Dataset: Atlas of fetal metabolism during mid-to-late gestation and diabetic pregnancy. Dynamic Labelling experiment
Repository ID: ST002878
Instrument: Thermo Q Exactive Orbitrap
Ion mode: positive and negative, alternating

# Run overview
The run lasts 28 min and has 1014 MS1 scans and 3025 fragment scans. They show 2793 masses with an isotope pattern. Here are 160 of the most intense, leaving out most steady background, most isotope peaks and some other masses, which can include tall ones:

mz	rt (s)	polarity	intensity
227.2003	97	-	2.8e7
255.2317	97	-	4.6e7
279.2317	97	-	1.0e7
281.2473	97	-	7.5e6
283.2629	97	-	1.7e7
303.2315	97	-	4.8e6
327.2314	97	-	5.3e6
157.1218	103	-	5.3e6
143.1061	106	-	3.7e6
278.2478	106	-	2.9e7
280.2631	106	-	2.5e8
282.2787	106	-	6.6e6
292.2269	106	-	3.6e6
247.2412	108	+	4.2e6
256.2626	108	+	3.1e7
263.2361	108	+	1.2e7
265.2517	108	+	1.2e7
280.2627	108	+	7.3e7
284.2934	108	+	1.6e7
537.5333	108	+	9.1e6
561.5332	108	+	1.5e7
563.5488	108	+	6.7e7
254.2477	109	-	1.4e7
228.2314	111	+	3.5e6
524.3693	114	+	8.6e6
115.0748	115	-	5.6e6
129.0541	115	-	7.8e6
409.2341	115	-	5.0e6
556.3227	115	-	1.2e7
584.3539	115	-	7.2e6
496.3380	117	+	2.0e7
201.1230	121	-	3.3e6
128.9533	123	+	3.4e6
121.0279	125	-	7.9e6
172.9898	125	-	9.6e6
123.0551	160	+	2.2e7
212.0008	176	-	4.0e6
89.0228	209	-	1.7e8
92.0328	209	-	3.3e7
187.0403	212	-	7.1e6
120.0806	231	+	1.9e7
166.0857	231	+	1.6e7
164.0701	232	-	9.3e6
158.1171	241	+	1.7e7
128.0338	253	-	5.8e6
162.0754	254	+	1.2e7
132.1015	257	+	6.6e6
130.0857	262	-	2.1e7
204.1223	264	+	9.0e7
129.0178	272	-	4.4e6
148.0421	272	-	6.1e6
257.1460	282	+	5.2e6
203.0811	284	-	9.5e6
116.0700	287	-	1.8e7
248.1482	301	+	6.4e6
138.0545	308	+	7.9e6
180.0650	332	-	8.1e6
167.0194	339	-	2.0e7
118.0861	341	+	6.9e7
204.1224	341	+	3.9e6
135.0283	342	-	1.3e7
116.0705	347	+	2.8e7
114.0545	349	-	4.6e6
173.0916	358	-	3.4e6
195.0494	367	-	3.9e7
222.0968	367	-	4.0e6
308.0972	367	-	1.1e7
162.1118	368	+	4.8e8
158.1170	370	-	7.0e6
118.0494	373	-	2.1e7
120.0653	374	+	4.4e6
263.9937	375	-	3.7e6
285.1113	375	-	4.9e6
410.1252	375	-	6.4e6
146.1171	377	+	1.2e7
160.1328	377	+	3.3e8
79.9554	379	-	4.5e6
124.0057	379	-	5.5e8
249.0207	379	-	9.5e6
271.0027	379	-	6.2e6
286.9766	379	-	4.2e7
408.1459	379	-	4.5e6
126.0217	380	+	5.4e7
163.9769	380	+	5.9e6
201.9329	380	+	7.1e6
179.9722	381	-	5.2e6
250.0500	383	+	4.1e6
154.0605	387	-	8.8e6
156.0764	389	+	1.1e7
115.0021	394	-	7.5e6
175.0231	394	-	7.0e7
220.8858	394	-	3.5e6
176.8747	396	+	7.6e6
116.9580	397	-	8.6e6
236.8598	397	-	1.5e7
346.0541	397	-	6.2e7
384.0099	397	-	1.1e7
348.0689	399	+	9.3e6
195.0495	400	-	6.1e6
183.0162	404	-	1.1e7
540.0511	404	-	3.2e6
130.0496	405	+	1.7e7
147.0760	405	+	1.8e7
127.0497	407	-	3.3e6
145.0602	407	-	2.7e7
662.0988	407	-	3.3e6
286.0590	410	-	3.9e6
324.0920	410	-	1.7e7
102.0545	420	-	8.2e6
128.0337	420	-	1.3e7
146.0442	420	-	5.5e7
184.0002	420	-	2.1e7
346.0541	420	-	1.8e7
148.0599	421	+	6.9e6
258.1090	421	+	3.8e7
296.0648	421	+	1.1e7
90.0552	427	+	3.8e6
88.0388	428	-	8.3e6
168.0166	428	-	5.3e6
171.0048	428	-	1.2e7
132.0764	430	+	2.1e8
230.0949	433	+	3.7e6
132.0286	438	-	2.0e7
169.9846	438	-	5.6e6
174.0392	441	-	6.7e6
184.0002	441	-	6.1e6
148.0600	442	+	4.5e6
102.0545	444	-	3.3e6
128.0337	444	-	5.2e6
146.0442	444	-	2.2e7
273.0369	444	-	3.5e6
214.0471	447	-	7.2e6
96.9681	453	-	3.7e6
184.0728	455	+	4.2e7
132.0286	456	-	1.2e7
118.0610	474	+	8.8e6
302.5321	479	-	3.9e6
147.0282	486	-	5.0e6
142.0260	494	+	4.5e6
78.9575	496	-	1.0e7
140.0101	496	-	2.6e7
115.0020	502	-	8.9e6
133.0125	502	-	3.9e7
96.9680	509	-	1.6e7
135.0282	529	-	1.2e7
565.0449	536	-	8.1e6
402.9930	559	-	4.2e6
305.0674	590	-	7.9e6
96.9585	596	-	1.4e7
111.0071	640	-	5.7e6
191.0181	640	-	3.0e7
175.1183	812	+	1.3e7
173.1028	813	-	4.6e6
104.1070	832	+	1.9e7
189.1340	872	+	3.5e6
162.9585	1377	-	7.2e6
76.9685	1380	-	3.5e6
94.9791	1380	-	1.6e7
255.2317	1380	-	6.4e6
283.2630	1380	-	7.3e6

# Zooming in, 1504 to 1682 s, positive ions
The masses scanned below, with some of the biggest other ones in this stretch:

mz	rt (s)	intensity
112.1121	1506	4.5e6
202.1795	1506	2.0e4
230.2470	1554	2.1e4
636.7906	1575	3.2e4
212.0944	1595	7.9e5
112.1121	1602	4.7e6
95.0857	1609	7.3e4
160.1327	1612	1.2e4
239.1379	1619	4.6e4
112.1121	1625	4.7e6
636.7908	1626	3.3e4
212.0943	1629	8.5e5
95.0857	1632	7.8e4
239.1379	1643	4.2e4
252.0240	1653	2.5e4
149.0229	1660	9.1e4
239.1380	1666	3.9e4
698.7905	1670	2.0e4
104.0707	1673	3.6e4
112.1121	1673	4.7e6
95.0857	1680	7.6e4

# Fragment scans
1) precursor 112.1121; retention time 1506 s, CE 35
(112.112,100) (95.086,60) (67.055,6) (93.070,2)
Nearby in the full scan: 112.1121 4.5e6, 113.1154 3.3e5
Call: Ion formula C7H14N+; adduct and structure open.
Assigned peaks:
67.055: C5H7+ loss of C2H7N
95.086: C7H11+ loss of NH3
112.112: precursor

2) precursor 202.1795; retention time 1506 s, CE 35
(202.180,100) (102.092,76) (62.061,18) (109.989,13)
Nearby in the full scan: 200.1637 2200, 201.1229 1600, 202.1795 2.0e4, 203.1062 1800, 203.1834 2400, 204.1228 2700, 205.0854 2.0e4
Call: Ion formula C11H24NO2+; adduct and structure open.
Assigned peaks:
62.061: C2H8NO+
102.092: C5H12NO+
202.180: precursor
Ranked candidates for C11H23NO2 [M+H]+:
4-Hydroxy-1-(2-hydroxyethyl)-2,2,6,6-tetramethylpiperidine, CC1(C)CC(O)CC(C)(C)N1CCO 0.35
other 0.65

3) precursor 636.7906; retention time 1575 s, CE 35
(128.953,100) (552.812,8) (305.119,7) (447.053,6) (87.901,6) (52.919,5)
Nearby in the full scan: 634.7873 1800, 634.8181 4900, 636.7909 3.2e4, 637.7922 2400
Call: Reads as inorganic or metal-containing ion.

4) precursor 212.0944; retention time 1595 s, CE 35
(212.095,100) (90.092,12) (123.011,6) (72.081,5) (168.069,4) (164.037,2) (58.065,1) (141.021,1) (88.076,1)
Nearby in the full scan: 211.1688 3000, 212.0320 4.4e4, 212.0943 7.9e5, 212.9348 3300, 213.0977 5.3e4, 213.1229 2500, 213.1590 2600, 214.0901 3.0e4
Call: Ion formula C7H18NO4S+; adduct and structure open.
Assigned peaks:
58.065: C3H8N+
72.081: C4H10N+
88.076: C4H10NO+
90.092: C4H12NO+
123.011: C3H7O3S+ loss of C4H11NO
141.021: C3H9O4S+ loss of C4H9N
164.037: C5H10NO3S+
168.069: C5H14NO3S+ loss of C2H4O
212.095: precursor

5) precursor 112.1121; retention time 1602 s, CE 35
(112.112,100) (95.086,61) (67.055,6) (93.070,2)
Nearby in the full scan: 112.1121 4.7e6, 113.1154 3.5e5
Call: Ion formula C7H14N+; adduct and structure open.
Assigned peaks:
67.055: C5H7+ loss of C2H7N
95.086: C7H11+ loss of NH3
112.112: precursor

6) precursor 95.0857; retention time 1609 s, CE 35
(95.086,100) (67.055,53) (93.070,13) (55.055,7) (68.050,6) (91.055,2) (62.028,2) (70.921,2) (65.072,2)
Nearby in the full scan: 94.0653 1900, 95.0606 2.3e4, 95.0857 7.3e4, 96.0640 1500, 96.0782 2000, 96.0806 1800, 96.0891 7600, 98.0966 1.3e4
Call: Ion formula C7H11+; adduct and structure open.
Assigned peaks:
55.055: C4H7+ loss of C3H4
67.055: C5H7+ loss of C2H4
95.086: precursor

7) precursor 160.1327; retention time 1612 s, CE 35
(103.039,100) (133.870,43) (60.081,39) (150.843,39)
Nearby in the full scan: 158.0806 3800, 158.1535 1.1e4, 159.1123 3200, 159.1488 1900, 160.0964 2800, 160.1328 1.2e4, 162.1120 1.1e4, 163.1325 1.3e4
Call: Tentative composition C8H18NO2+. Much of the strong signal is not assigned to this ion.

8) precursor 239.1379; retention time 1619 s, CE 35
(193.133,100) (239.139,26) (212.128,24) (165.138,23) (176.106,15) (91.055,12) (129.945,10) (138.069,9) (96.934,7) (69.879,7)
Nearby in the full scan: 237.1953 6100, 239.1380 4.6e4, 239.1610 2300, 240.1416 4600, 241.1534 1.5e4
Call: Ion formula C12H19N2O3+; adduct and structure open.
Assigned peaks:
91.055: C7H7+
165.138: C10H17N2+ loss of C2H2O3
176.106: C11H14NO+ loss of CH5NO2
193.133: C11H17N2O+ loss of CH2O2
212.128: C11H18NO3+ loss of HCN
239.139: precursor
Ranked candidates for C12H18N2O3 [M+H]+:
NCCCNC(Cc1ccc(O)cc1)C(=O)O 0.05
O=CNC(CC1=CNC2CCCCC12)C(=O)O 0.05
other 0.90

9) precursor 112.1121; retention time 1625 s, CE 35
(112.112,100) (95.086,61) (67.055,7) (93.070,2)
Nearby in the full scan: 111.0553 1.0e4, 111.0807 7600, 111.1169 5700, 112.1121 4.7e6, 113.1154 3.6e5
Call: Ion formula C7H14N+; adduct and structure open.
Assigned peaks:
67.055: C5H7+ loss of C2H7N
95.086: C7H11+ loss of NH3
112.112: precursor

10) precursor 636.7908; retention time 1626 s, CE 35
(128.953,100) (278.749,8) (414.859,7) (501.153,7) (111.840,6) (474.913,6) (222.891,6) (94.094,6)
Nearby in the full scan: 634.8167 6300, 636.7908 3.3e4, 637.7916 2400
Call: Reads as inorganic or metal-containing ion.

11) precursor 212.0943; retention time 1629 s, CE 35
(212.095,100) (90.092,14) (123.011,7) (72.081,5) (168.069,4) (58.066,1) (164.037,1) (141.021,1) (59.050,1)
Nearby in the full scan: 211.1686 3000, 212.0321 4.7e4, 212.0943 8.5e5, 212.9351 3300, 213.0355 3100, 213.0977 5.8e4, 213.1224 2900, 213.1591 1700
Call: Ion formula C7H18NO4S+; adduct and structure open.
Assigned peaks:
58.066: C3H8N+
72.081: C4H10N+
90.092: C4H12NO+
123.011: C3H7O3S+ loss of C4H11NO
141.021: C3H9O4S+ loss of C4H9N
164.037: C5H10NO3S+
168.069: C5H14NO3S+ loss of C2H4O
212.095: precursor

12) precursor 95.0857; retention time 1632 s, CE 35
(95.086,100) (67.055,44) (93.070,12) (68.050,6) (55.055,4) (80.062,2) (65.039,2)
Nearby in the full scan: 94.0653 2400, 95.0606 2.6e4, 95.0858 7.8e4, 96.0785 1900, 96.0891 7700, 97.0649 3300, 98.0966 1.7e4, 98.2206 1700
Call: Ion formula C7H11+; adduct and structure open.
Assigned peaks:
55.055: C4H7+ loss of C3H4
65.039: C5H5+ loss of C2H6
67.055: C5H7+ loss of C2H4
95.086: precursor

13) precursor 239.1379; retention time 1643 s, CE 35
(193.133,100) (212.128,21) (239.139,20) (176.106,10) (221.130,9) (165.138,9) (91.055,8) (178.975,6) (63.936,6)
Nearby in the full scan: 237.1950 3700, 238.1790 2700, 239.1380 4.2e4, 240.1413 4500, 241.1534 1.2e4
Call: Ion formula C12H19N2O3+; adduct and structure open.
Assigned peaks:
91.055: C7H7+
165.138: C10H17N2+ loss of C2H2O3
176.106: C11H14NO+ loss of CH5NO2
193.133: C11H17N2O+ loss of CH2O2
212.128: C11H18NO3+ loss of HCN
239.139: precursor
Ranked candidates for C12H18N2O3 [M+H]+:
O=C(O)C1C2CNCC(C2)C2CCCC(=O)N21 0.04
2-amino-6-(2-formyl-5-methylpyrrol-1-yl)hexanoic acid, Cc1ccc(C=O)n1CCCCC(N)C(=O)O (in silico) 0.04
O=C(O)C1CC2(CN1)CC1(CCCC1)NC2=O 0.03
other 0.89

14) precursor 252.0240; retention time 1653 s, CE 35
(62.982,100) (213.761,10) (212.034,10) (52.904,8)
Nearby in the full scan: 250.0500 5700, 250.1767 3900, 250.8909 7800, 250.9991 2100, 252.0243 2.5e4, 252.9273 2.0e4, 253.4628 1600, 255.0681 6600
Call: Reads as inorganic or metal-containing ion.

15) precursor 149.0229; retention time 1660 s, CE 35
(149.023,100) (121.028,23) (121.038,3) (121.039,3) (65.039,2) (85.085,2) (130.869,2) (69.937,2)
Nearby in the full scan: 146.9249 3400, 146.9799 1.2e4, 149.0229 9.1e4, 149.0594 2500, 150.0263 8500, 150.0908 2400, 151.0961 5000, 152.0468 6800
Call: Ion formula C8H5O3+; adduct and structure open.
Assigned peaks:
65.039: C5H5+ loss of C3O3
121.028: C7H5O2+ loss of CO
149.023: precursor

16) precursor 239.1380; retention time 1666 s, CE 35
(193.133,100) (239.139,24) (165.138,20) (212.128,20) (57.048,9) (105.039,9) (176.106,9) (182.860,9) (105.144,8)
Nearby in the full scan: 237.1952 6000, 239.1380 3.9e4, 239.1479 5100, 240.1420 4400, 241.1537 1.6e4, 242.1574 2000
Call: Ion formula C12H19N2O3+; adduct and structure open.
Assigned peaks:
165.138: C10H17N2+ loss of C2H2O3
176.106: C11H14NO+ loss of CH5NO2
193.133: C11H17N2O+ loss of CH2O2
212.128: C11H18NO3+ loss of HCN
239.139: precursor
Ranked candidates for C12H18N2O3 [M+H]+:
O=C(O)C1C2CNCC(C2)C2CCCC(=O)N21 0.04
2-amino-6-(2-formyl-5-methylpyrrol-1-yl)hexanoic acid, Cc1ccc(C=O)n1CCCCC(N)C(=O)O (in silico) 0.04
O=C(O)C1CC2(CN1)CC1(CCCC1)NC2=O 0.03
other 0.89

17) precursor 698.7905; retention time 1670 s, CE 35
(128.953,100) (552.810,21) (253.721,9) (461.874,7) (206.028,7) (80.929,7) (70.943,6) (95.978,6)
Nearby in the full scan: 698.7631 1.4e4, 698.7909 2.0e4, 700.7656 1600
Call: Reads as inorganic or metal-containing ion.

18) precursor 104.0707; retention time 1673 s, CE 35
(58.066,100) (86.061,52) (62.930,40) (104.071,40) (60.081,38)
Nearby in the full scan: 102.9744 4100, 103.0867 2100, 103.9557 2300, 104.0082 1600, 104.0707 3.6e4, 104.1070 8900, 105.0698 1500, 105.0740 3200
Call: C4H10NO2+; most likely C4H9NO2 as [M+H]+. No structure assigned.
Assigned peaks:
58.066: C3H8N+ loss of CH2O2
60.081: C3H10N+ loss of CO2
86.061: C4H8NO+ loss of H2O
104.071: precursor
Ranked candidates for C4H9NO2 [M+H]+:
3-aminoisobutanoic acid, CC(CN)C(=O)O 0.23
other 0.77

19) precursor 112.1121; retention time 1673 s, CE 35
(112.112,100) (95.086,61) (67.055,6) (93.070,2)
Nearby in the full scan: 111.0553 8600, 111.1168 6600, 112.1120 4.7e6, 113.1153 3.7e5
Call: Ion formula C7H14N+; adduct and structure open.
Assigned peaks:
67.055: C5H7+ loss of C2H7N
95.086: C7H11+ loss of NH3
112.112: precursor

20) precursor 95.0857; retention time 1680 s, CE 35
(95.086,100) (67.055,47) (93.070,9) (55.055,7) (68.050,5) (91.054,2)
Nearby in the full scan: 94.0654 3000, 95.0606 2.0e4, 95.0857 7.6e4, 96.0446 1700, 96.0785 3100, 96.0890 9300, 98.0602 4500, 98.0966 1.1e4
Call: Ion formula C7H11+; adduct and structure open.
Assigned peaks:
55.055: C4H7+ loss of C3H4
67.055: C5H7+ loss of C2H4
95.086: precursor

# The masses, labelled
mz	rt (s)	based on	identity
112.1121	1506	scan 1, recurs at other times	C7H14N+ (perhaps background, or a peak's tail)
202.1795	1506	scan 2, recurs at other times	C11H24NO2+ (perhaps background, or a peak's tail)
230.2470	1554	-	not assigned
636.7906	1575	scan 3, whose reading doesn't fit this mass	not assigned
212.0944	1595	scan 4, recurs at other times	C7H18NO4S+ (perhaps background, or a peak's tail)
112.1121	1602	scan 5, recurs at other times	C7H14N+ (perhaps background, or a peak's tail)
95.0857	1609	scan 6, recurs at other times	C7H11+ (perhaps background, or a peak's tail)
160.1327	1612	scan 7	tentatively C8H18NO2+ (the spectrum may be mixed)
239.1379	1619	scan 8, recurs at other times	C12H19N2O3+ (perhaps background, or a peak's tail)
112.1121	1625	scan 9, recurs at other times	C7H14N+ (perhaps background, or a peak's tail)
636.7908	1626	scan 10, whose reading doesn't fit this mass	not assigned
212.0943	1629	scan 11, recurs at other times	C7H18NO4S+ (perhaps background, or a peak's tail)
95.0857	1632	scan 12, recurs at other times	C7H11+ (perhaps background, or a peak's tail)
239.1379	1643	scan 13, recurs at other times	C12H19N2O3+ (perhaps background, or a peak's tail)
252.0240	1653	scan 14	probably an inorganic or metal-containing ion
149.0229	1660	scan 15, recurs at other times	C8H5O3+ (perhaps background, or a peak's tail)
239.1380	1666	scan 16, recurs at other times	C12H19N2O3+ (perhaps background, or a peak's tail)
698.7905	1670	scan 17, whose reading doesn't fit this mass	not assigned
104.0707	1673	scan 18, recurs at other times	probably C4H9NO2 [M+H]+ (perhaps background, or a peak's tail)
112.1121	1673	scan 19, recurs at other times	C7H14N+ (perhaps background, or a peak's tail)
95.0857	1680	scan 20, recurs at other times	C7H11+ (perhaps background, or a peak's tail)